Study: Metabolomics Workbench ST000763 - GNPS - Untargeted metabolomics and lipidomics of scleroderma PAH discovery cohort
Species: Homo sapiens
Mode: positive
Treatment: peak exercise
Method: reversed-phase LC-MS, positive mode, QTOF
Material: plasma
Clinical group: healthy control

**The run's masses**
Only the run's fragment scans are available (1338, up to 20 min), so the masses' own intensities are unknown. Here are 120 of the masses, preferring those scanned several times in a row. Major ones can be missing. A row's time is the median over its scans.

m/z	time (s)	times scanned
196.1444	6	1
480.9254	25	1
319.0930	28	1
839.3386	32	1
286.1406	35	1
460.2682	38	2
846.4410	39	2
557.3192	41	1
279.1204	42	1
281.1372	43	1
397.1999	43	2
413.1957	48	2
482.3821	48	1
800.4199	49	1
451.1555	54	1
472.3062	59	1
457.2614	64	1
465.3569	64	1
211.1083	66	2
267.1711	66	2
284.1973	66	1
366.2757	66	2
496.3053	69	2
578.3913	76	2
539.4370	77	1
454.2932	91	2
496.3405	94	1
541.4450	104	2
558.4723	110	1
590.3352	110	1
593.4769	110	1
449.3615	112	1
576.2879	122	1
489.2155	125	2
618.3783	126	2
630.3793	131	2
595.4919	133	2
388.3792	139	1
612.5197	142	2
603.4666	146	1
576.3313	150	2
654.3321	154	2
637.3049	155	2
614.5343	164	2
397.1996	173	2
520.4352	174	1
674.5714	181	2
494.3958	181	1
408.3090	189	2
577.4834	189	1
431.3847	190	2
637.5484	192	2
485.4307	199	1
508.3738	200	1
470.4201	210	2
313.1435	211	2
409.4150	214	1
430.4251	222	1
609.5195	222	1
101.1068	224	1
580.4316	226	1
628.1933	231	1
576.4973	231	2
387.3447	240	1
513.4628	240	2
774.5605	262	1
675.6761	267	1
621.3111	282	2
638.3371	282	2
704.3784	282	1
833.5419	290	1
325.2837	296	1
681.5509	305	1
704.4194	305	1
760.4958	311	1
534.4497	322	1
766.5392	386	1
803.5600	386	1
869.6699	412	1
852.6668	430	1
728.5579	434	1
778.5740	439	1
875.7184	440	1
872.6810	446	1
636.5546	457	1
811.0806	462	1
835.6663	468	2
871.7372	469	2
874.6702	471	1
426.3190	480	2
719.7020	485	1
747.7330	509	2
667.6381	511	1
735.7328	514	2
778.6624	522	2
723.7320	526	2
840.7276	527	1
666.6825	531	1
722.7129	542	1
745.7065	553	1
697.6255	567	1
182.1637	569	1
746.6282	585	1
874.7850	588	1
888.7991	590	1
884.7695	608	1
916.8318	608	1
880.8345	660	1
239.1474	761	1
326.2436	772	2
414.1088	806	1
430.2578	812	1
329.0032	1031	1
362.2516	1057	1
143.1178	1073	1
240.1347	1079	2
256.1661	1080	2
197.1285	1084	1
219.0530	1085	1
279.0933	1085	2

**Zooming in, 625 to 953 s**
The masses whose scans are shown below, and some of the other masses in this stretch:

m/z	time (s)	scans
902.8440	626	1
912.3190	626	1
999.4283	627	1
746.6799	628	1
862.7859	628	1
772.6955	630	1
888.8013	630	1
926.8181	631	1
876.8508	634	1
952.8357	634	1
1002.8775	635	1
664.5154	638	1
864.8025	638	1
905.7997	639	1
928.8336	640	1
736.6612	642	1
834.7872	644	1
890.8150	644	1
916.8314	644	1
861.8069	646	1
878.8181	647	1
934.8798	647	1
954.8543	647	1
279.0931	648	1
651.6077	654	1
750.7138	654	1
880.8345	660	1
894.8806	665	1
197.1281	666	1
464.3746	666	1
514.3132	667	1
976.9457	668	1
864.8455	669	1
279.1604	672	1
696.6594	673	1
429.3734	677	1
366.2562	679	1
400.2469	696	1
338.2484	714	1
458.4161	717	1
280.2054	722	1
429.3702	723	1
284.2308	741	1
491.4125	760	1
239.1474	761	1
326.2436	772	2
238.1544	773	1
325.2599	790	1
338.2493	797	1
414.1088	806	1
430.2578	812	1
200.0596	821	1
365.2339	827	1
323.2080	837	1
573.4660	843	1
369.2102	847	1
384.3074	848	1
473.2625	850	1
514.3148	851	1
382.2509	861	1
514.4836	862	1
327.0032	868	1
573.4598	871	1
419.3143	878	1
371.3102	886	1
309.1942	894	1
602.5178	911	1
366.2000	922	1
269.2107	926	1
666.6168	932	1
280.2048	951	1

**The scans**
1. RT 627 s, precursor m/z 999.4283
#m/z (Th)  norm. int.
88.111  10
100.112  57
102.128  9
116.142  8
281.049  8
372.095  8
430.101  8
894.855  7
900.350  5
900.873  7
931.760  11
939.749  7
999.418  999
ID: Small ions: 102.128 C6H16N+, 100.112 C6H14N+, 88.111 C5H14N+.

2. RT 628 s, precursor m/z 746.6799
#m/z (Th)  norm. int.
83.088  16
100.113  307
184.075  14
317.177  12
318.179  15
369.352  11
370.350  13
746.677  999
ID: Ion formula probably C51H88NO2+.
Peak assignments:
- m/z 184.075 C12H10NO+
- m/z 746.677 C51H88NO2+ precursor

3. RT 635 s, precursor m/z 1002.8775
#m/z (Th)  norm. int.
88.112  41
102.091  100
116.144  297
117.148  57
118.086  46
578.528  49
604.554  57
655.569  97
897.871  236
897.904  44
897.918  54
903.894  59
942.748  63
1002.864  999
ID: Small ions: 118.086 C5H12NO2+, 116.144 C7H18N+, 88.112 C5H14N+.

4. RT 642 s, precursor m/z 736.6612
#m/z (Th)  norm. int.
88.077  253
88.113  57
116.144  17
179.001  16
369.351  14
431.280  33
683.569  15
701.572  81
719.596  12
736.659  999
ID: Ion formula probably C49H86NO3+. Another ion of the same compound would help confirm this.
Peak assignments:
- m/z 88.077 C4H10NO+
- m/z 88.113 C5H14N+
- m/z 116.144 C7H18N+
- m/z 369.351 C27H45+
- m/z 736.659 C49H86NO3+ precursor

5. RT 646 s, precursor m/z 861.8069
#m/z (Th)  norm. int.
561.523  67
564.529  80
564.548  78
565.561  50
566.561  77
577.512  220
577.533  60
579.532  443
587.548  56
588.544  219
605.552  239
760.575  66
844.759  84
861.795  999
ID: Ion formula probably C55H106NO5+.

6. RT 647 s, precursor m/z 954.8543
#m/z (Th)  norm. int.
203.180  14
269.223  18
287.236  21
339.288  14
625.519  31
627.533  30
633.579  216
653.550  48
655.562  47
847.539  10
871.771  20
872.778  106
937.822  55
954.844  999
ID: Likely formula C61H108O6 ([M+NH4]+, ion C61H112NO6+). Class: Glycerolipids.
Peak assignments:
- m/z 203.180 C15H23+
- m/z 287.236 C20H31O+
- m/z 339.288 C21H39O3+
- m/z 625.519 C41H69O4+
- m/z 627.533 C41H71O4+
- m/z 633.579 C41H77O4+
- m/z 653.550 C43H73O4+
- m/z 871.771 C56H103O6+ loss of C5H9N
- m/z 937.822 C61H109O6+ loss of NH3
- m/z 954.844 C61H112NO6+ precursor

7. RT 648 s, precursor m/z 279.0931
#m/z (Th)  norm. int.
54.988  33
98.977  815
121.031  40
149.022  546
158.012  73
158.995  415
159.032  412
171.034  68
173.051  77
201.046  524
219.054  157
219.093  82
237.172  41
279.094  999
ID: Composition C18H16OP+; not identified further. Much of the strong signal is not assigned to this ion.

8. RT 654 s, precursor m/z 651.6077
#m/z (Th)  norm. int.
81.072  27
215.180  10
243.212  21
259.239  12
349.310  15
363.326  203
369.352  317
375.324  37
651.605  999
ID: A weak lead: CE 18:1, C45H78O2, [M+H]+.
Peak assignments:
- m/z 243.212 C18H27+
- m/z 349.310 C23H41O2+
- m/z 363.326 C24H43O2+
- m/z 369.352 C27H45+
- m/z 375.324 C25H43O2+
- m/z 651.605 C45H79O2+ precursor

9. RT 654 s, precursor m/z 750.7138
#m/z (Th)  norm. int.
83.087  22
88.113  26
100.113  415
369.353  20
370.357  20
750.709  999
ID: Small ions: 100.113 C6H14N+, 88.113 C5H14N+.

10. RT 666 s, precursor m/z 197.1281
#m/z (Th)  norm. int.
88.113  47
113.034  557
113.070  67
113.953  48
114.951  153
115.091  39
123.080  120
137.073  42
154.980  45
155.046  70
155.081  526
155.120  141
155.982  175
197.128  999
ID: Likely formula C10H16N2O2 ([M+H]+, ion C10H17N2O2+).
Peak assignments:
- m/z 88.113 C5H14N+ loss of C5H3NO2
- m/z 113.034 C4H5N2O2+ loss of C6H12
- m/z 113.070 C5H9N2O+ loss of C5H8O
- m/z 123.080 C8H11O+ loss of C2H6N2O
- m/z 155.081 C7H11N2O2+ loss of C3H6
- m/z 197.128 C10H17N2O2+ precursor

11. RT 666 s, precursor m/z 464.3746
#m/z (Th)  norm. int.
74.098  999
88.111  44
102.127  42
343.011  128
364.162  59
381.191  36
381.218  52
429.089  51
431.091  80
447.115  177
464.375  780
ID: Ion formula probably C28H50NO4+. A better scan would help confirm this.

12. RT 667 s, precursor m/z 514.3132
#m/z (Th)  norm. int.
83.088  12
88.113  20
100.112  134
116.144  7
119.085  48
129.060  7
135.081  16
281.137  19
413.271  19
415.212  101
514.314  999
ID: Candidate ion formulas, none certain: C30H44NO6+ 0.14. Small ions: 135.081 C9H11O+, 119.085 C9H11+, 100.112 C6H14N+.

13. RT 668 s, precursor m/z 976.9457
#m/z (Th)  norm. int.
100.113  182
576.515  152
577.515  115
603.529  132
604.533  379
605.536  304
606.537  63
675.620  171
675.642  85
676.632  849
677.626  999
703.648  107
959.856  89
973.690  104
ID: Small ions: 100.113 C6H14N+.

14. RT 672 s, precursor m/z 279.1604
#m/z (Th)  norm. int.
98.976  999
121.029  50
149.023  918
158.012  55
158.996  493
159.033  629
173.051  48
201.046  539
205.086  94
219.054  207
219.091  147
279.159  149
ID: Likely calcium adduct ion: CaC10H27N2O4+.

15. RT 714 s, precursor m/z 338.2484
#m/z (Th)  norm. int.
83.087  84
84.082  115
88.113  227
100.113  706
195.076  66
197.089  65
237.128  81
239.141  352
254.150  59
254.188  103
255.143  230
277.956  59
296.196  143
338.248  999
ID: Small ions: 100.113 C6H14N+, 84.082 C5H10N+. Possible markers: 84.082 (lysine or pipecolate immonium).

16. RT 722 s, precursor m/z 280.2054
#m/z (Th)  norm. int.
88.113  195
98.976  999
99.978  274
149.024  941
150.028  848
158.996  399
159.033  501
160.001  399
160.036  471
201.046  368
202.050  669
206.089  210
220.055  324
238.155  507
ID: Small ions: 88.113 C5H14N+.

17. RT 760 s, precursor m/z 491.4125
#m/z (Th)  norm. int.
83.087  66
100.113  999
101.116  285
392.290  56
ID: Small ions: 100.113 C6H14N+, 83.087 C6H11+.

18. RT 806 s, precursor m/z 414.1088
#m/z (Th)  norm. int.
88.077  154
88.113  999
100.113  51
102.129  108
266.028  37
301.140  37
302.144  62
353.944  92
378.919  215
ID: Small ions: 102.129 C6H16N+, 100.113 C6H14N+.

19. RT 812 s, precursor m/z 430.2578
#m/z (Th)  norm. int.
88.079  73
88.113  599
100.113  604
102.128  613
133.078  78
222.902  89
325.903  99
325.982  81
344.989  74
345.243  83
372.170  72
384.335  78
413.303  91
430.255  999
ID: Candidate ion formulas, none certain: C25H36NO5+ 0.24. Small ions: 102.128 C6H16N+, 100.113 C6H14N+, 88.113 C5H14N+.

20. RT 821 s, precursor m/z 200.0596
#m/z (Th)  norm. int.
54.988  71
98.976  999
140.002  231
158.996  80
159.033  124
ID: Likely calcium adduct ion: CaC7H14NO3+.

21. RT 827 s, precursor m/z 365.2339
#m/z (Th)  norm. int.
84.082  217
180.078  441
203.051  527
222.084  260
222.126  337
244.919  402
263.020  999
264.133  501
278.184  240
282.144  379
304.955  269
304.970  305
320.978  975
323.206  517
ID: Small ions: 84.082 C5H10N+. Possible markers: 84.082 (lysine or pipecolate immonium).

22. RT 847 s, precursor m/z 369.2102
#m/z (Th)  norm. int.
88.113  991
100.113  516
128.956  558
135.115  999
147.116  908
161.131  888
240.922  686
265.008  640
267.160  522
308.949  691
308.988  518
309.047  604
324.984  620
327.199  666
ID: Neutral losses: C2H2O to 327.199. Small ions: 100.113 C6H14N+, 88.113 C5H14N+.

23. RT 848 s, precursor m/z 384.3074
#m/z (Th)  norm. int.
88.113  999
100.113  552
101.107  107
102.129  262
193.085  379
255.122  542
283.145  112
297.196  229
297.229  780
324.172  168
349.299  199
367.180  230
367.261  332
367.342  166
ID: Small ions: 102.129 C6H16N+, 101.107 C5H13N2+, 100.113 C6H14N+.

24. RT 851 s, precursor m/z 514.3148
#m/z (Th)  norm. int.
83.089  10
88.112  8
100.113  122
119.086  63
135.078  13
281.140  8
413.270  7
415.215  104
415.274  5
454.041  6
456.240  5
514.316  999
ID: Candidate ion formulas, none certain: C30H44NO6+ 0.35. Small ions: 119.086 C9H11+, 100.113 C6H14N+, 88.112 C5H14N+.

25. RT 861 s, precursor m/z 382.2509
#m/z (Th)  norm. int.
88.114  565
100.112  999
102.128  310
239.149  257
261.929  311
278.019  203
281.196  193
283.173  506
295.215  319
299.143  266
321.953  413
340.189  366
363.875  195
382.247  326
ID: Small ions: 102.128 C6H16N+, 100.112 C6H14N+.

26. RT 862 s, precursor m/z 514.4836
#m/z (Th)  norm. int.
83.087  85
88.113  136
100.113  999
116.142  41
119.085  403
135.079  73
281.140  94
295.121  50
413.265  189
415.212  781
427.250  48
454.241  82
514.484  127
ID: Small ions: 119.085 C9H11+, 100.113 C6H14N+.

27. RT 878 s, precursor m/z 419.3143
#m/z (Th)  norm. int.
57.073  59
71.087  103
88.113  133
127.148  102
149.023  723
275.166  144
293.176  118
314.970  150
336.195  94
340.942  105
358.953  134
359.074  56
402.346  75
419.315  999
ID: Tentatively Diisononyl phthalate, CC(C)CCCCCCOC(=O)c1ccccc1C(=O)OCCCCCCC(C)C or a related isomer (C26H42O4, [M+H]+). A better scan would help confirm this.
Peak assignments:
- m/z 127.148 C9H19+
- m/z 149.023 C8H5O3+
- m/z 275.166 C17H23O3+ loss of C9H20O
- m/z 293.176 C17H25O4+ loss of C9H18
- m/z 419.315 C26H43O4+ precursor

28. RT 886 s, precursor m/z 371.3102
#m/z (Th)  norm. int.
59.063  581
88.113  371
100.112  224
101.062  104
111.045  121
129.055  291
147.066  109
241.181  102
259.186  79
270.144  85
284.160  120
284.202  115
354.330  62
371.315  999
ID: Small ions: 111.045 C6H7O2+, 100.112 C6H14N+, 88.113 C5H14N+.

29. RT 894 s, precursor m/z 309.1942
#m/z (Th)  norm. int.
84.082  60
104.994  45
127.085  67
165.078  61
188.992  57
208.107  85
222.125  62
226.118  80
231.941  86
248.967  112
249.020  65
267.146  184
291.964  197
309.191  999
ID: Small ions: 84.082 C5H10N+. Possible markers: 84.082 (lysine or pipecolate immonium).

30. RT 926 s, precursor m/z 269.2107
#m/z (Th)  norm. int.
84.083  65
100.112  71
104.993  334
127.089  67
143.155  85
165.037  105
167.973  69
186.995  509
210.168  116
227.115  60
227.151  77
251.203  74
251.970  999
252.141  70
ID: Unassigned.

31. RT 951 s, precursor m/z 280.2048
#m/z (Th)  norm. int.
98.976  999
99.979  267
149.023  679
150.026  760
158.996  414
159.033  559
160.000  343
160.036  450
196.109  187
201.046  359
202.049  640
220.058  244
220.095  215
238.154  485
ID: No annotation.

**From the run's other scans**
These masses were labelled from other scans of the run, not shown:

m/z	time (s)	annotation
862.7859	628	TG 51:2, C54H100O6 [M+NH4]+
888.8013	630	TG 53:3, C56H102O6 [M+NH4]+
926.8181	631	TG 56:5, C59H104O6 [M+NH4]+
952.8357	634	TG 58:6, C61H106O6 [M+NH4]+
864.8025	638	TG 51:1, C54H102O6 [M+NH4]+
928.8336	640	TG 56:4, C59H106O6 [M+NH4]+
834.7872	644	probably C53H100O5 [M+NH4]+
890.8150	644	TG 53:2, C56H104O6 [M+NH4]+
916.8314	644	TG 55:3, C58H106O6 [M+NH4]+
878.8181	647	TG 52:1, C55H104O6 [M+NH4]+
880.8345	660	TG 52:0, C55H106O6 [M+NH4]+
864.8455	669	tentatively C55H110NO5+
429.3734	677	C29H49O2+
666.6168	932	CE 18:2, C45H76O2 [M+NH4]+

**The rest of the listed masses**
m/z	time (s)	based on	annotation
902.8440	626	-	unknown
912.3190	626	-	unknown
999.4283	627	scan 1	unknown
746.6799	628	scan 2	tentatively C51H88NO2+
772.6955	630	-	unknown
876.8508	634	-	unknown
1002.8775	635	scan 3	unknown
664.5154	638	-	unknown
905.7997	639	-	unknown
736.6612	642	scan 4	tentatively C49H86NO3+
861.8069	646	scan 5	perhaps an isotope peak of C55H106NO5+
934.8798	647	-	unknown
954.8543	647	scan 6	probably C61H108O6 [M+NH4]+
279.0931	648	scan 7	probably C18H16OP+ (the spectrum may be mixed)
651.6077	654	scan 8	tentatively CE 18:1, C45H78O2 [M+H]+
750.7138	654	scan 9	unknown
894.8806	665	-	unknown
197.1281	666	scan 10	probably C10H16N2O2 [M+H]+
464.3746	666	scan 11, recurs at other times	tentatively C28H50NO4+ (perhaps background, or a peak's tail)
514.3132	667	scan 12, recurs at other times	unknown (perhaps background, or a peak's tail)
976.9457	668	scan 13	unknown
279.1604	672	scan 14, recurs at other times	probably a calcium adduct ion (perhaps background, or a peak's tail)
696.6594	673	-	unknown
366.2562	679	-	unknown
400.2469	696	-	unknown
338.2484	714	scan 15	unknown
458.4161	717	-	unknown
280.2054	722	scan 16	unknown
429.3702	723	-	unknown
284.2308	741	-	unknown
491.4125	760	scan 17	unknown
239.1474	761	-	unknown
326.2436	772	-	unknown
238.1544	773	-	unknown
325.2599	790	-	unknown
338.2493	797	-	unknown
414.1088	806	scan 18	unknown
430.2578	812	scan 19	unknown
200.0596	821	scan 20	probably a calcium adduct ion
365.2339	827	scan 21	unknown
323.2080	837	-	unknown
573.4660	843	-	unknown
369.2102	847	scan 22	unknown
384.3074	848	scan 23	unknown
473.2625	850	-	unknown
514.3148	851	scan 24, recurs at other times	unknown (perhaps background, or a peak's tail)
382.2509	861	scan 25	unknown
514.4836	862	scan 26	unknown
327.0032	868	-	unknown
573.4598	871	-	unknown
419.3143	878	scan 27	tentatively Diisononyl phthalate or an isomer, C26H42O4 [M+H]+, usually a lab contaminant
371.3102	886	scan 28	unknown
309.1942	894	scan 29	unknown
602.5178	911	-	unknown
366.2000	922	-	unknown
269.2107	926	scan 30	unknown
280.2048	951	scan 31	unknown